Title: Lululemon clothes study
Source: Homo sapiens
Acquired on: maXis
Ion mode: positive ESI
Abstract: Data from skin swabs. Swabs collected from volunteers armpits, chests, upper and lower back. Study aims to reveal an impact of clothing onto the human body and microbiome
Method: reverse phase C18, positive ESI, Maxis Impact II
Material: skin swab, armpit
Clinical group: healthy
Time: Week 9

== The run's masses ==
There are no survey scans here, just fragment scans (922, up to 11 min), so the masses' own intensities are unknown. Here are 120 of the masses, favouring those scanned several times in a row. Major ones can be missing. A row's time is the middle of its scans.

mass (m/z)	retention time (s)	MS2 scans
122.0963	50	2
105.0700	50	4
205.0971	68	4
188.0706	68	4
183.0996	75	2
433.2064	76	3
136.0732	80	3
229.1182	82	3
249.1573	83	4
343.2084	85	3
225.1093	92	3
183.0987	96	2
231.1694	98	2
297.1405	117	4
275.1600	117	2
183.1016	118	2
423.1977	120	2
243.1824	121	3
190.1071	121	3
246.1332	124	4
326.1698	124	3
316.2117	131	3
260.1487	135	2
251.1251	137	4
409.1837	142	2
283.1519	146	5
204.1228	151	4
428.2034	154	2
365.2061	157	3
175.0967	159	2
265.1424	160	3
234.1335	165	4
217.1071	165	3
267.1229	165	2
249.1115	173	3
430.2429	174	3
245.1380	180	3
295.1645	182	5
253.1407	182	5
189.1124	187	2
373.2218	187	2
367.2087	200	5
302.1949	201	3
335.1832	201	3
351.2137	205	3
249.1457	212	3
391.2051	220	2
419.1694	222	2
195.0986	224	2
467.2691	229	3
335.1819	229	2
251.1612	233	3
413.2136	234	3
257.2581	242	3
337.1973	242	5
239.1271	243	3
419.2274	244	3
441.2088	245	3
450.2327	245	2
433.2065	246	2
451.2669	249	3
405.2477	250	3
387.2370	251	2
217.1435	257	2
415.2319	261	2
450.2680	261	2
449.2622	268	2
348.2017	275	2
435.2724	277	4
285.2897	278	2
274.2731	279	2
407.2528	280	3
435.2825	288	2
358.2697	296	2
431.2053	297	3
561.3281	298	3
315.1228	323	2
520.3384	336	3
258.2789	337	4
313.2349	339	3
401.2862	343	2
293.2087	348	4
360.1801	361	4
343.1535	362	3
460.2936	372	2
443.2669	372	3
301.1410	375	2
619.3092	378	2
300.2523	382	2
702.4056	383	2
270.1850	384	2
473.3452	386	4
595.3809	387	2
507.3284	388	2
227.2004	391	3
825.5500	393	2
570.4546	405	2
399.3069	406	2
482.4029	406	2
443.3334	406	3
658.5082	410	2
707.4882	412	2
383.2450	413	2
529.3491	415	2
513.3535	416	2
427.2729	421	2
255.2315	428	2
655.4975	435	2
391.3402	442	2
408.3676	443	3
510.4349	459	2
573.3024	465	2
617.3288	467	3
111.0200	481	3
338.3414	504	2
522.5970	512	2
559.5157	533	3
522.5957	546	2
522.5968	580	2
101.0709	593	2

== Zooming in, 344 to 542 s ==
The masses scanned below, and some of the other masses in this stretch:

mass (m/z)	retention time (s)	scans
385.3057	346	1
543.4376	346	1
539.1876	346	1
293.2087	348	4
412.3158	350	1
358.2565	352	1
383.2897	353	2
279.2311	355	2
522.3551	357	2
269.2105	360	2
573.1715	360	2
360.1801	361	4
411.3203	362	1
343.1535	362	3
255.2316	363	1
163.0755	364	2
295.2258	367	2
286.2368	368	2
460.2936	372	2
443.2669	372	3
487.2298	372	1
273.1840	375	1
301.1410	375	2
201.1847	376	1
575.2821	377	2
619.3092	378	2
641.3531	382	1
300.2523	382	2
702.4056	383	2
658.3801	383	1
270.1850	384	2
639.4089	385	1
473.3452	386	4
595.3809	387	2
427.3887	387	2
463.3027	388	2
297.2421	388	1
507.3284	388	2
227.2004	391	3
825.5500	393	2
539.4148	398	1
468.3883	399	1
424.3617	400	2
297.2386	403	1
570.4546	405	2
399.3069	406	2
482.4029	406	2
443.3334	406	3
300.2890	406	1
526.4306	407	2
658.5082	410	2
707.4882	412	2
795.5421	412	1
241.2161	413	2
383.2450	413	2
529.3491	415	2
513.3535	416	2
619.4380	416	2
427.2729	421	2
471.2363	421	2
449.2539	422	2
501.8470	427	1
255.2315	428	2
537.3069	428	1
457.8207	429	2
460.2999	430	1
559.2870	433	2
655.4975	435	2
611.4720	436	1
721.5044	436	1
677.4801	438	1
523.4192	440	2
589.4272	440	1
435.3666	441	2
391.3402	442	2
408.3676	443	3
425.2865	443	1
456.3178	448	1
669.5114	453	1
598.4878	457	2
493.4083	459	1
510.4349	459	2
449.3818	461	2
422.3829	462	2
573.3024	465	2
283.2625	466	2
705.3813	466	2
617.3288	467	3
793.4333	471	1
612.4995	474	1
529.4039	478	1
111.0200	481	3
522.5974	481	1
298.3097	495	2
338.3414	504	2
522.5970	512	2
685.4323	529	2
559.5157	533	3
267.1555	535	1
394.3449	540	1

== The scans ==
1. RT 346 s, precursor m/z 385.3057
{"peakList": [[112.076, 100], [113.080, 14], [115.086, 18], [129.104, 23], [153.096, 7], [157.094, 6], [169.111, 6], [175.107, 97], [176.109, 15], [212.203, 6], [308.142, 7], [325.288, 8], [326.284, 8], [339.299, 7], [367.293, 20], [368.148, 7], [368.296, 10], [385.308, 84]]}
C21H41N2O4+; most likely C21H40N2O4 as [M+H]+. No structure assigned. Estimated probability 0.93. Likely class: Carboxylic acids and derivatives.
Assigned peaks: 112.076 C6H10NO+ | 115.086 C5H11N2O+ | 129.104 C6H13N2O+ | 175.107 C7H15N2O3+ | 212.203 C13H26NO+ | 325.288 C19H37N2O2+ | 339.299 C20H39N2O2+ | 367.293 C21H39N2O3+ | 385.308 precursor
Ranked candidates for C21H40N2O4 [M+H]+: CCCCCCCCCCCCCC(=O)NC(CCCNC(C)=O)C(=O)O (in silico): 0.10 | CCCCCCCCCCCCCC(=O)NCCCC(NC(C)=O)C(=O)O (in silico): 0.09 | none of these: 0.81

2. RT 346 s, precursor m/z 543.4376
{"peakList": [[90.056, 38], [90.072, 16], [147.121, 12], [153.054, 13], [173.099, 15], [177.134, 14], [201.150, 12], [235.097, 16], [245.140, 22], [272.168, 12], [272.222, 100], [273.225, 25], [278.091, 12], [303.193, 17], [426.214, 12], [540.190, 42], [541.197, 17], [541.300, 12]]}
Composition C30H59N2O6+; not identified further. This scan alone may not settle the call. Estimated probability 0.96.
Assigned peaks: 90.056 C3H8NO2+ | 153.054 C8H9O3+ | 201.150 C11H21O3+ | 235.097 C13H15O4+ | 245.140 C12H21O5+ | 272.222 C15H30NO3+ | 303.193 C14H27N2O5+

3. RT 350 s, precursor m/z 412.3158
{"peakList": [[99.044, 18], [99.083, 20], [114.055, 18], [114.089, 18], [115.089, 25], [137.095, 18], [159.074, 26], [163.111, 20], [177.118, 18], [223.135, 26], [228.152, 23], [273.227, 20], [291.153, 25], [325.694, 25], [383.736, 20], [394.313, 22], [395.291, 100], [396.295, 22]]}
Composition C22H42N3O4+; not identified further. This scan alone may not settle the call.

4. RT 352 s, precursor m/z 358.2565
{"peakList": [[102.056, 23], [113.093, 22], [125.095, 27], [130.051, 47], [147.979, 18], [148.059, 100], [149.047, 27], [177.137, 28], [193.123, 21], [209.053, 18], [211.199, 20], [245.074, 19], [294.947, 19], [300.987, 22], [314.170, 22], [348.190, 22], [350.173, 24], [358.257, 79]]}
Composition C19H36NO5+; not identified further. This scan alone may not settle the call.

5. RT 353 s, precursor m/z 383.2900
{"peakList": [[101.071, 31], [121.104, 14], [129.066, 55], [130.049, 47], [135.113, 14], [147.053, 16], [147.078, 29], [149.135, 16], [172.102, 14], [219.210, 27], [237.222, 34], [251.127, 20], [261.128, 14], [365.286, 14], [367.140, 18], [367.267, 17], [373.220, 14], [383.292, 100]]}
Composition C21H39N2O4+; not identified further. Estimated probability 0.99. Likely class: Carboxylic acids and derivatives.
Assigned peaks: 101.071 C4H9N2O+ | 129.066 C5H9N2O2+ | 130.049 C5H8NO3+ | 135.113 C5H15N2O2+ | 147.078 C5H11N2O3+ | 219.210 C16H27+ | 237.222 C16H29O+ | 383.292 precursor
Ranked candidates for C21H40N2O5 [M+H-H2O]+: 3-hydroxyhexadecanoyl glutamine, CCCCCCCCCCCCCC(O)CC(=O)NC(CCC(N)=O)C(=O)O (in silico): 0.10 | none of these: 0.90

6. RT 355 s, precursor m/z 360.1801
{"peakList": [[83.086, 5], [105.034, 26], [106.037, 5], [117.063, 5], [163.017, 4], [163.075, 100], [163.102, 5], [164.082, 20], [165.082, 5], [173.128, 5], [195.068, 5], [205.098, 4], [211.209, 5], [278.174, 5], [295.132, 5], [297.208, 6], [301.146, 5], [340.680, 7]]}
Composition C20H26NO5+; not identified further. Estimated probability 0.93.
Assigned peaks: 83.086 C6H11+ | 105.034 C7H5O+ | 163.075 C10H11O2+ | 278.174 C16H24NO3+ | 295.132 C19H19O3+ | 301.146 C18H21O4+

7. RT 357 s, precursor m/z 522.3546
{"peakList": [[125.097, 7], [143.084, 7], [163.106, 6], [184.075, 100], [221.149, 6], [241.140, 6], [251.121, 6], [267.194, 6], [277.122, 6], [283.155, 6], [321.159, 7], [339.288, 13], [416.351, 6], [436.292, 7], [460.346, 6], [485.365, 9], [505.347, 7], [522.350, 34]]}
Tentative composition C26H53NO7P+. Estimated probability 0.86. Likely class: Glycerophospholipids.
Assigned peaks: 125.097 C8H13O+ | 267.194 C16H27O3+ | 339.288 C21H39O3+ | 522.350 precursor

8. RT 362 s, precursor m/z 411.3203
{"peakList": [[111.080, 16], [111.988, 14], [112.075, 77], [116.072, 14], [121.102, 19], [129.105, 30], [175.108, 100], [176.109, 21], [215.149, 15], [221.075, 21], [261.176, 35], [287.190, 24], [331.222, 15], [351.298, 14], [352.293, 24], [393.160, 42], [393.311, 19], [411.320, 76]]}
Mass differences fit H2O to 393.311, C2H4O2 to 351.298. Low-mass fragments fit 121.102 C9H13+, 116.072 C5H10NO2+.

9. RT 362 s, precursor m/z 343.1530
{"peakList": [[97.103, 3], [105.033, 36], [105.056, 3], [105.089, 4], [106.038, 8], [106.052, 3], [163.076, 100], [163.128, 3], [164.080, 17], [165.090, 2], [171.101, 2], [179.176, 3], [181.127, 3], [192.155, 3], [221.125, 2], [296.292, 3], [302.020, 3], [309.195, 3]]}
Tentatively Di(propylene glycol) dibenzoate, CC(COCC(C)OC(=O)c1ccccc1)OC(=O)c1ccccc1 or a related isomer (C20H22O5, [M+H]+). This scan alone may not settle the call. Estimated probability 0.69.
Assigned peaks: 105.033 C7H5O+ | 163.076 C10H11O2+
Ranked candidates for C20H22O5 [M+H]+: Di(propylene glycol) dibenzoate, CC(COCC(C)OC(=O)c1ccccc1)OC(=O)c1ccccc1: 0.29 | 2-(2-benzoyloxypropoxy)propyl benzoate, CC(COC(=O)c1ccccc1)OCC(C)OC(=O)c1ccccc1: 0.17 | 3-(3-benzoyloxypropoxy)propyl benzoate, O=C(OCCCOCCCOC(=O)c1ccccc1)c1ccccc1: 0.07 | 3-(2-benzoyloxypropoxy)propyl benzoate, CC(COCCCOC(=O)c1ccccc1)OC(=O)c1ccccc1: 0.05 | none of these: 0.42

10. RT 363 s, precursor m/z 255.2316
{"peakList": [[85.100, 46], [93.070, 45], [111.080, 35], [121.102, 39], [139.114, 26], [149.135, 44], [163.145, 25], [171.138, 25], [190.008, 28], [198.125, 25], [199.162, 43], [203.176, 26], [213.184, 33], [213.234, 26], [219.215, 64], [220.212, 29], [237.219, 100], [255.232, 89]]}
Tentatively the lipid FA 16:1 (C16H30O2, [M+H]+). Much of the strong signal is not assigned to this ion.

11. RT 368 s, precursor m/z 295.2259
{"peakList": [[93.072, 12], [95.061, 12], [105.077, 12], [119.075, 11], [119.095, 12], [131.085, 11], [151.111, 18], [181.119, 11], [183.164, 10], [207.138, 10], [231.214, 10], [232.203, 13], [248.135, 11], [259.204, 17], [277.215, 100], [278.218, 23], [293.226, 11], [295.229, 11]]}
Composition C18H31O3+; not identified further. Estimated probability 1.00.
Assigned peaks: 93.072 C7H9+ | 131.085 C10H11+ | 151.111 C10H15O+ | 207.138 C13H19O2+ | 259.204 C18H27O+ | 277.215 C18H29O2+ | 295.229 precursor
Ranked candidates for C18H30O3 [M+H]+: 8-(5-hexylfuran-2-yl)octanoic acid, CCCCCCc1ccc(CCCCCCCC(=O)O)o1: 0.07 | OPC-8, CCC=CCC1C(=O)CCC1CCCCCCCC(=O)O: 0.05 | none of these: 0.88

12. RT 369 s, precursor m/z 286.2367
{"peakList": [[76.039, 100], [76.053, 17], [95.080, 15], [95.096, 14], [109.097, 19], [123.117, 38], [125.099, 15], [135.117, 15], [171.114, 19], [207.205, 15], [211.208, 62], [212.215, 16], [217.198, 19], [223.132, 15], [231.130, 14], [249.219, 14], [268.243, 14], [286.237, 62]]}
Tentatively Gly-C14:0, CCCCCCCCCCCCCC(=O)NCC(=O)O or a related isomer (C16H31NO3, [M+H]+). Estimated probability 0.57. Likely class: Carboxylic acids and derivatives.
Assigned peaks: 76.039 C2H6NO2+ | 123.117 C9H15+ | 135.117 C10H15+ | 211.208 C14H27O+ | 286.237 precursor

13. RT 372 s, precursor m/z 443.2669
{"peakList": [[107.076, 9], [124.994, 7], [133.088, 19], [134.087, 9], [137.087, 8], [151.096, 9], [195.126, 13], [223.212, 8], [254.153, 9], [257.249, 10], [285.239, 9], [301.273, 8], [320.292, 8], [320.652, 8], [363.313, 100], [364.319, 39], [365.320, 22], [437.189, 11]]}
Likely CCCCCCCCCCCCOCCOCCOCCOCCOS(=O)(=O)O or a close isomer (C20H42O8S, [M+H]+). Estimated probability 0.71. Likely class: Organic sulfuric acids and derivatives. This scan alone may not settle the call.
Assigned peaks: 151.096 C6H15O4+ | 257.249 C16H33O2+ | 285.239 C17H33O3+ | 301.273 C18H37O3+ | 363.313 C20H43O5+

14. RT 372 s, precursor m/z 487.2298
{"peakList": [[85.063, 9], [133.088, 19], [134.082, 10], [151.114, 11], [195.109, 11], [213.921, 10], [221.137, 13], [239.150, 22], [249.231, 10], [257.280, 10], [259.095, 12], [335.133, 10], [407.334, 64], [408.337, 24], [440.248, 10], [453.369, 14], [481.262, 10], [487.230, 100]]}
Elutes with scan 13, and the two masses fit one molecule, C20H42O8S, as [M+H]+ there and [M+2Na-H]+ here. From this scan alone: Unknown.

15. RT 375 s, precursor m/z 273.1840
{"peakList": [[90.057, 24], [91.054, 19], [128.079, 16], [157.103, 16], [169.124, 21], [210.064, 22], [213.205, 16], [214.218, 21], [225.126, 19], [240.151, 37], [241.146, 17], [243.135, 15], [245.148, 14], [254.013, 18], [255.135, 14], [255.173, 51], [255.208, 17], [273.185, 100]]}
C18H25O2+; most likely C18H24O2 as [M+H]+. No structure assigned.

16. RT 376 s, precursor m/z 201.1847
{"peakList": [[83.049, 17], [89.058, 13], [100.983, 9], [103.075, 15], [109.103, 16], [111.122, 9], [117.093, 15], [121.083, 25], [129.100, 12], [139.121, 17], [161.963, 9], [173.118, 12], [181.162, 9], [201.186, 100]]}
Composition C12H25O2+; not identified further. This scan alone may not settle the call.

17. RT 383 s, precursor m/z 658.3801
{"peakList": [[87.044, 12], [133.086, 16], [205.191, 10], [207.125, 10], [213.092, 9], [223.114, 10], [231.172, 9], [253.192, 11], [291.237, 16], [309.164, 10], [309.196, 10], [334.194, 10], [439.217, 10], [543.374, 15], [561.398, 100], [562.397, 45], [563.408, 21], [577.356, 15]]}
Tentative composition C28H61NNaO12S+. Another ion of the same compound would help confirm this. Estimated probability 0.79.
Assigned peaks: 87.044 C4H7O2+ | 133.086 C6H13O3+ | 291.237 C16H35O2S+ | 439.217 C17H36NaO11+ | 543.374 C26H55O11+ | 561.398 C28H58NaO9+ | 562.397 C27H57NNaO9+

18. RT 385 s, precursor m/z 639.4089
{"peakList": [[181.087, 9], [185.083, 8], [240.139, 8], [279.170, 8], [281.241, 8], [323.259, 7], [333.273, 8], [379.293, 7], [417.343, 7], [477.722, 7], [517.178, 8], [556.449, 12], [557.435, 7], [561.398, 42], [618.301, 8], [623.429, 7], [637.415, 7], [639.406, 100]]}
Tentative composition C33H60NaO10+. Another ion of the same compound would help confirm this.

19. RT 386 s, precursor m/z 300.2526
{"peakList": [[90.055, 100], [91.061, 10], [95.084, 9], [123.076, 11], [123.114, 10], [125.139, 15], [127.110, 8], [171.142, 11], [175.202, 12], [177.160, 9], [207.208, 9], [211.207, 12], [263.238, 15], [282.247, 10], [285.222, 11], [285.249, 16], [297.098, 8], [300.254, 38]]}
C17H34NO3+; most likely C17H33NO3 as [M+H]+. No structure assigned. Estimated probability 0.88. Likely class: Carboxylic acids and derivatives.
Assigned peaks: 90.055 C3H8NO2+ | 95.084 C7H11+ | 211.207 C14H27O+ | 300.254 precursor

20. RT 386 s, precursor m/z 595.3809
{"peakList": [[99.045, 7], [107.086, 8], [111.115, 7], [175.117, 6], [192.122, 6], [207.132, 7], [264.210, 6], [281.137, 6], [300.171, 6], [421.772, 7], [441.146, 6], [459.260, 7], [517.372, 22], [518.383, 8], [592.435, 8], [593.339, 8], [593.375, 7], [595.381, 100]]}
Tentative composition C31H56NaO9+. Another ion of the same compound would help confirm this.

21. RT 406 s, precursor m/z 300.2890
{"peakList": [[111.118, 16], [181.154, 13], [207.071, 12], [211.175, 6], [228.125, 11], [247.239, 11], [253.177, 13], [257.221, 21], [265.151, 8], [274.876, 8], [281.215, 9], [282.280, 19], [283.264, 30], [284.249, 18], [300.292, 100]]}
Composition C18H38NO2+; not identified further.

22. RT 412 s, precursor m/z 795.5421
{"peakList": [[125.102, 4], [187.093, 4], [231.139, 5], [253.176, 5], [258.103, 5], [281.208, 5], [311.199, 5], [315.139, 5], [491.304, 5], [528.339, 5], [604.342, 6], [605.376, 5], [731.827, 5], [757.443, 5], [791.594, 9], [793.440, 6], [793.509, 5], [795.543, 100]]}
Tentative composition C39H80NaO14+. This scan alone may not settle the call.

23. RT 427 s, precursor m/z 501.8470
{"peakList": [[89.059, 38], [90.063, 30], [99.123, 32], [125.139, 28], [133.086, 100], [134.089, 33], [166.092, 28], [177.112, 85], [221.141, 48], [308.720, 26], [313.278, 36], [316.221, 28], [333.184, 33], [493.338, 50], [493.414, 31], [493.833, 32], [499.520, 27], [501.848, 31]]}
Low-mass fragments fit 89.059 C4H9O2+. Often a marker: 89.059 (polyethylene glycol unit); isomers are possible.

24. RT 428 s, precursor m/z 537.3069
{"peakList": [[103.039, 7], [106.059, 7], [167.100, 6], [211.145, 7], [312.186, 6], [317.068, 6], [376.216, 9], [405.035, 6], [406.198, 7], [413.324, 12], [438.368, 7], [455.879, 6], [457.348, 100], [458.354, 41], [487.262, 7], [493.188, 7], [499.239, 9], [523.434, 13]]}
Tentative composition C24H50NaO9S+. Another ion of the same compound would help confirm this. Estimated probability 0.73.
Assigned peaks: 103.039 C4H7O3+ | 413.324 C22H46NaO5+ | 457.348 C24H50NaO6+

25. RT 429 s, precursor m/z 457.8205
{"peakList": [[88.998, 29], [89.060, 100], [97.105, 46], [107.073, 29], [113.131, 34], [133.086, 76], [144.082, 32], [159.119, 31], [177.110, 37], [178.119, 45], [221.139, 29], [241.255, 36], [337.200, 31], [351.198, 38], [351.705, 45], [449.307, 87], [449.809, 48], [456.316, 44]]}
Low-mass fragments fit 113.131 C8H17+, 89.060 C4H9O2+. Often a marker: 89.060 (polyethylene glycol unit); isomers are possible.

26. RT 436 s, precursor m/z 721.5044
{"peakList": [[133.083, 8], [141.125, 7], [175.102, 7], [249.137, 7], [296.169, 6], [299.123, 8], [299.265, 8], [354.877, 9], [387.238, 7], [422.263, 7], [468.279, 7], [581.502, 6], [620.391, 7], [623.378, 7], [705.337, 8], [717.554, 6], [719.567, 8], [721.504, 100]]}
Tentative composition C36H74NaO12+. Another ion of the same compound would help confirm this.

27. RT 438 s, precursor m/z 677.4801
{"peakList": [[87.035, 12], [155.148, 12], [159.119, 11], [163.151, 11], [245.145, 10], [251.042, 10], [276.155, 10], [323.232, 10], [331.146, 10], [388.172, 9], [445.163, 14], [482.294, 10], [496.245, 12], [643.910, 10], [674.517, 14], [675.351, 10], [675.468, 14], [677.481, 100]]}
Tentative composition C34H70NaO11+. Another ion of the same compound would help confirm this.

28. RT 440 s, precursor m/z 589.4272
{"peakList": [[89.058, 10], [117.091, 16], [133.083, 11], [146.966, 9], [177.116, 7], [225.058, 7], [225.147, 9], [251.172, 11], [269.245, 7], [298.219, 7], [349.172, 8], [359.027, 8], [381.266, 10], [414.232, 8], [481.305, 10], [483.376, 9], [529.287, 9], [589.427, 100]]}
Tentative composition C30H62NaO9+. Another ion of the same compound would help confirm this.

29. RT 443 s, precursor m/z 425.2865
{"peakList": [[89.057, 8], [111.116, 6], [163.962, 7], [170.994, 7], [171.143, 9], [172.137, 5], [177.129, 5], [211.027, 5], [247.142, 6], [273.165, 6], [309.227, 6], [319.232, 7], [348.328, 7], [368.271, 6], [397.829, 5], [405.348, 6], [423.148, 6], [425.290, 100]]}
Composition C22H42NaO6+; not identified further. Another ion of the same compound would help confirm this.

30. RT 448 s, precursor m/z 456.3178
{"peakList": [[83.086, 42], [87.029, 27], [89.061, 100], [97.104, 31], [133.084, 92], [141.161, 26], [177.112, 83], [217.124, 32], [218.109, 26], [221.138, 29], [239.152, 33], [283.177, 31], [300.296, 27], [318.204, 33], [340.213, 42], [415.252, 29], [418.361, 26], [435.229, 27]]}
Low-mass fragments fit 89.061 C4H9O2+, 83.086 C6H11+. Often a marker: 89.061 (polyethylene glycol unit); isomers are possible.

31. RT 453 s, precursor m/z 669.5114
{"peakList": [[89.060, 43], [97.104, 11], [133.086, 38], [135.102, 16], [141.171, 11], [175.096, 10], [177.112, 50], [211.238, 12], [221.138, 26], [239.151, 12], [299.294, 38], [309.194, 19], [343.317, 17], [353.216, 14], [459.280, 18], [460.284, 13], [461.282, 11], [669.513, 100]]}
Tentative composition C35H73O11+. Estimated probability 0.58.
Assigned peaks: 89.060 C4H9O2+ | 133.086 C6H13O3+ | 135.102 C6H15O3+ | 175.096 C8H15O4+ | 177.112 C8H17O4+ | 221.138 C10H21O5+ | 239.151 C10H23O6+ | 299.294 C19H39O2+ | 309.194 C14H29O7+ | 343.317 C21H43O3+ | 353.216 C16H33O8+ | 459.280 C20H43O11+ | 669.513 precursor
Ranked candidates for C35H72O11 [M+H]+: CCCCCCCCCCCCCCCOCCOCCOCCOCCOCCOCCOCCOCCOCCOCCO: 0.32 | none of these: 0.68

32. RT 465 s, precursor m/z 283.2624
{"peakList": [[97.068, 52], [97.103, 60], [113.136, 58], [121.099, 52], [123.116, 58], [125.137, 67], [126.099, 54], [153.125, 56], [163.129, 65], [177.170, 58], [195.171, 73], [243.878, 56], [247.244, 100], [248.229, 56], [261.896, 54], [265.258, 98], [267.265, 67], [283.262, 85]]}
Tentative composition C18H35O2+. Much of the strong signal is not assigned to this ion.

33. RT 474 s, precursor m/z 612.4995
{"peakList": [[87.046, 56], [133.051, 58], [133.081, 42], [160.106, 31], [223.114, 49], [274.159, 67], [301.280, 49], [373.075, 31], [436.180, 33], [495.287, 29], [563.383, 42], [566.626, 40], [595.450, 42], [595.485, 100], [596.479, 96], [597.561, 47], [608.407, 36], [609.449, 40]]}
Tentative composition C32H70NO9+. This scan alone may not settle the call.

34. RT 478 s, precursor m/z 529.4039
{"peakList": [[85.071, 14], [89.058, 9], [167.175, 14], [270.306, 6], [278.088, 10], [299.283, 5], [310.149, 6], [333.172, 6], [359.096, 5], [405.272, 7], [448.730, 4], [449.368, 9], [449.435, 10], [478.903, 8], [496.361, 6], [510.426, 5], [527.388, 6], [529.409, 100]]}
Mass differences fit HPO3 to 449.435. Low-mass fragments fit 89.058 C4H9O2+. Often a marker: 89.058 (polyethylene glycol unit); isomers are possible.

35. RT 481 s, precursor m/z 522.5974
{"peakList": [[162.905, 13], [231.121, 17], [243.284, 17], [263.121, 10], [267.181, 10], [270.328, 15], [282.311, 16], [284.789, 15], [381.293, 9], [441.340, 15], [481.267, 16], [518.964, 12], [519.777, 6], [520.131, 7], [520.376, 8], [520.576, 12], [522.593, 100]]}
Tentative composition C36H76N+. This scan alone may not settle the call.

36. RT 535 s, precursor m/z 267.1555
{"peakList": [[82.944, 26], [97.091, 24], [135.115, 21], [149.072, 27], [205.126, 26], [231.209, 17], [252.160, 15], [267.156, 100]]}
Tentative composition C15H23O4+. This scan alone may not settle the call.

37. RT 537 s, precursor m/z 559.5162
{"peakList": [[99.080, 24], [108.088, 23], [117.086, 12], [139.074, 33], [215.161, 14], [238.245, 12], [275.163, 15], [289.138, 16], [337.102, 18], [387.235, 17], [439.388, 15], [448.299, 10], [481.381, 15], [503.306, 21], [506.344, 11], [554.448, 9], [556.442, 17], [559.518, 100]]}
Tentative composition C34H68N2NaO2+. Another ion of the same compound would help confirm this.

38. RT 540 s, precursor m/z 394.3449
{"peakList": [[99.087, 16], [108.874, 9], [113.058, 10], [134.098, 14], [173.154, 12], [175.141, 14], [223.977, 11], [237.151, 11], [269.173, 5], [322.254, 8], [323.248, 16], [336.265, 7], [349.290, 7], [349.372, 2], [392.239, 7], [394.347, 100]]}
Tentative composition C28H44N+. This scan alone may not settle the call.

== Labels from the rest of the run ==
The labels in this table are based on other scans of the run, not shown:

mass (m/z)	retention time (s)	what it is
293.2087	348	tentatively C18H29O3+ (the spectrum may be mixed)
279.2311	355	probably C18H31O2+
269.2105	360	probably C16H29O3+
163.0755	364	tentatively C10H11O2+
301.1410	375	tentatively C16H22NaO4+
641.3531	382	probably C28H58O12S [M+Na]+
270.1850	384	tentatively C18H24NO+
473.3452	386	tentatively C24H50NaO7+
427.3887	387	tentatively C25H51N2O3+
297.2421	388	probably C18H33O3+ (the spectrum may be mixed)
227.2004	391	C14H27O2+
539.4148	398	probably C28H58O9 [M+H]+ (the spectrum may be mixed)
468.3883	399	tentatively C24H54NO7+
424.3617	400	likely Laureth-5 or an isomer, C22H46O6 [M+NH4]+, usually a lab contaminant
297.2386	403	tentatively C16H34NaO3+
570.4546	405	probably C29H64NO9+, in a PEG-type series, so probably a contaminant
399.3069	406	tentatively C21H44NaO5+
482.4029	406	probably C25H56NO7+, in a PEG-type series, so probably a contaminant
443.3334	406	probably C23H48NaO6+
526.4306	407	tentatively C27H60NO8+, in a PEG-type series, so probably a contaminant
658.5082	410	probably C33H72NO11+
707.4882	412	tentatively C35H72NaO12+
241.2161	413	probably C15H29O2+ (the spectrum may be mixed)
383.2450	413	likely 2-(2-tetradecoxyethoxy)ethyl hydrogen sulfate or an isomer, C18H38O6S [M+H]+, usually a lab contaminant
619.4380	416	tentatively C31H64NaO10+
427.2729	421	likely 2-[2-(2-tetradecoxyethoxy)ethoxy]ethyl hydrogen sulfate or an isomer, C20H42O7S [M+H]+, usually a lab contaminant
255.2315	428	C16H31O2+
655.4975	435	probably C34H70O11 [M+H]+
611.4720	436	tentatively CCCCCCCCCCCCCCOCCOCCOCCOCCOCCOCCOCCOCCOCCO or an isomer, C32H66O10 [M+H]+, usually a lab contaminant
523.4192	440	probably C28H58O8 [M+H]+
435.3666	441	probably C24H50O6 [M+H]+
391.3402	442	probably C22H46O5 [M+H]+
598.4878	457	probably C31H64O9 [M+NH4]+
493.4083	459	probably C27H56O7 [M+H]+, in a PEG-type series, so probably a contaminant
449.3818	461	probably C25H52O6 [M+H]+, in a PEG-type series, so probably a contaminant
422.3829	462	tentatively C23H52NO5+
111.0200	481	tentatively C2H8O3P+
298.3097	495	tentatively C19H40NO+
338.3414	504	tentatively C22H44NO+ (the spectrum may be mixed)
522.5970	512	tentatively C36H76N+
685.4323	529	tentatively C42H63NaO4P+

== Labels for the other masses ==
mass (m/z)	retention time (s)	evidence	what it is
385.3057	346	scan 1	probably C21H40N2O4 [M+H]+
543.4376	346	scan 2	probably C30H59N2O6+
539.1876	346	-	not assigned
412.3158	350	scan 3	probably C22H42N3O4+
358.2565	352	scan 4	probably C19H36NO5+
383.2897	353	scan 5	C21H39N2O4+
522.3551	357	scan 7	tentatively C26H53NO7P+
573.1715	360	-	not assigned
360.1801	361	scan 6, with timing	probably [M+NH4]+ of the molecule that gives 343.1535 (tentatively Di(propylene glycol) dibenzoate or an isomer), usually a lab contaminant
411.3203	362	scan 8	not assigned
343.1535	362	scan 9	tentatively Di(propylene glycol) dibenzoate or an isomer, C20H22O5 [M+H]+, usually a lab contaminant
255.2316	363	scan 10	tentatively FA 16:1, C16H30O2 [M+H]+ (the spectrum may be mixed)
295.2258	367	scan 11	C18H31O3+
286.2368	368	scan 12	tentatively Gly-C14:0 or an isomer, C16H31NO3 [M+H]+
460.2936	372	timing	probably [M+NH4]+ of the molecule that gives 443.2669 (likely CCCCCCCCCCCCOCCOCCOCCOCCOS(=O)(=O)O or an isomer), usually a lab contaminant
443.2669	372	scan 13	likely CCCCCCCCCCCCOCCOCCOCCOCCOS(=O)(=O)O or an isomer, C20H42O8S [M+H]+, usually a lab contaminant
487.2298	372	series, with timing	probably [M+2Na-H]+ of the molecule that gives 443.2669 (likely CCCCCCCCCCCCOCCOCCOCCOCCOS(=O)(=O)O or an isomer), usually a lab contaminant
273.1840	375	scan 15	probably C18H24O2 [M+H]+
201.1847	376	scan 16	probably C12H25O2+
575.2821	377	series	probably a PEG-type polymer or detergent, one of a series with steps of C2H4O
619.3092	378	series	probably a PEG-type polymer or detergent, one of a series with steps of C2H4O
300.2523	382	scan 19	probably C17H33NO3 [M+H]+
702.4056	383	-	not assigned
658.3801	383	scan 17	tentatively C28H61NNaO12S+
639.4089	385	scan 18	tentatively C33H60NaO10+, in a PEG-type series, so probably a contaminant
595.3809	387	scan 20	tentatively C31H56NaO9+, in a PEG-type series, so probably a contaminant
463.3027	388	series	probably a PEG-type polymer or detergent, one of a series with steps of C2H4O
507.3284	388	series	probably a PEG-type polymer or detergent, one of a series with steps of C2H4O
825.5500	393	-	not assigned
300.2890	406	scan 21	probably C18H38NO2+
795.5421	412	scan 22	tentatively C39H80NaO14+
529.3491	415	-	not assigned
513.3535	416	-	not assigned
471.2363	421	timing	probably [M+2Na-H]+ of the molecule that gives 427.2729 (C20H42O7S), usually a lab contaminant
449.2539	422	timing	probably [M+Na]+ of the molecule that gives 427.2729 (C20H42O7S), usually a lab contaminant
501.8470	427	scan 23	not assigned
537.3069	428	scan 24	tentatively C24H50NaO9S+
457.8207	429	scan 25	not assigned
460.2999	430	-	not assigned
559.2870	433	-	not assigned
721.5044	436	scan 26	tentatively C36H74NaO12+
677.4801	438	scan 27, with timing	probably [M+Na]+ of the molecule that gives 655.4975 (C34H70O11)
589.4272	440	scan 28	tentatively C30H62NaO9+
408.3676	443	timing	probably [M+NH4]+ of the molecule that gives 391.3402 (C22H46O5)
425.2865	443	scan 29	probably C22H42NaO6+
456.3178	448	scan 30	not assigned
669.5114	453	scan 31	tentatively C35H73O11+, in a PEG-type series, so probably a contaminant
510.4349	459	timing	probably [M+NH4]+ of the molecule that gives 493.4083 (C27H56O7), in a PEG-type series, so probably a contaminant
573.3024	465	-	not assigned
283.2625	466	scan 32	tentatively C18H35O2+ (the spectrum may be mixed)
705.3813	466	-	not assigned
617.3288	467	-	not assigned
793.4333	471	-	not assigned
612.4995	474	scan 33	tentatively C32H70NO9+
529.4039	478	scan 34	not assigned
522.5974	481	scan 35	tentatively C36H76N+
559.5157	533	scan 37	tentatively C34H68N2NaO2+
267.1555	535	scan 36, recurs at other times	tentatively C15H23O4+ (perhaps background, or a peak's tail)
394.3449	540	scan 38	tentatively C28H44N+

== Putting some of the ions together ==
- At 362 s, 2 masses probably come from one molecule, tentatively Di(propylene glycol) dibenzoate or an isomer (C20H22O5), usually a lab contaminant: 343.1535 [M+H]+ and 360.1801 [M+NH4]+.
- At 372 s, 3 masses probably come from one molecule, likely CCCCCCCCCCCCOCCOCCOCCOCCOS(=O)(=O)O or an isomer (C20H42O8S), usually a lab contaminant: 443.2669 [M+H]+, 460.2936 [M+NH4]+ and 487.2298 [M+2Na-H]+.
- At 421 s, 3 masses probably come from one molecule, likely 2-[2-(2-tetradecoxyethoxy)ethoxy]ethyl hydrogen sulfate or an isomer (C20H42O7S), usually a lab contaminant: 427.2729 [M+H]+, 449.2539 [M+Na]+ and 471.2363 [M+2Na-H]+.
- At 435 s, 2 masses probably come from one molecule, C34H70O11: 655.4975 [M+H]+ and 677.4801 [M+Na]+.
- At 442 s, 2 masses probably come from one molecule, C22H46O5: 391.3402 [M+H]+ and 408.3676 [M+NH4]+.
- At 459 s, 2 masses probably come from one molecule, C27H56O7, in a PEG-type series, so probably a contaminant: 493.4083 [M+H]+ and 510.4349 [M+NH4]+.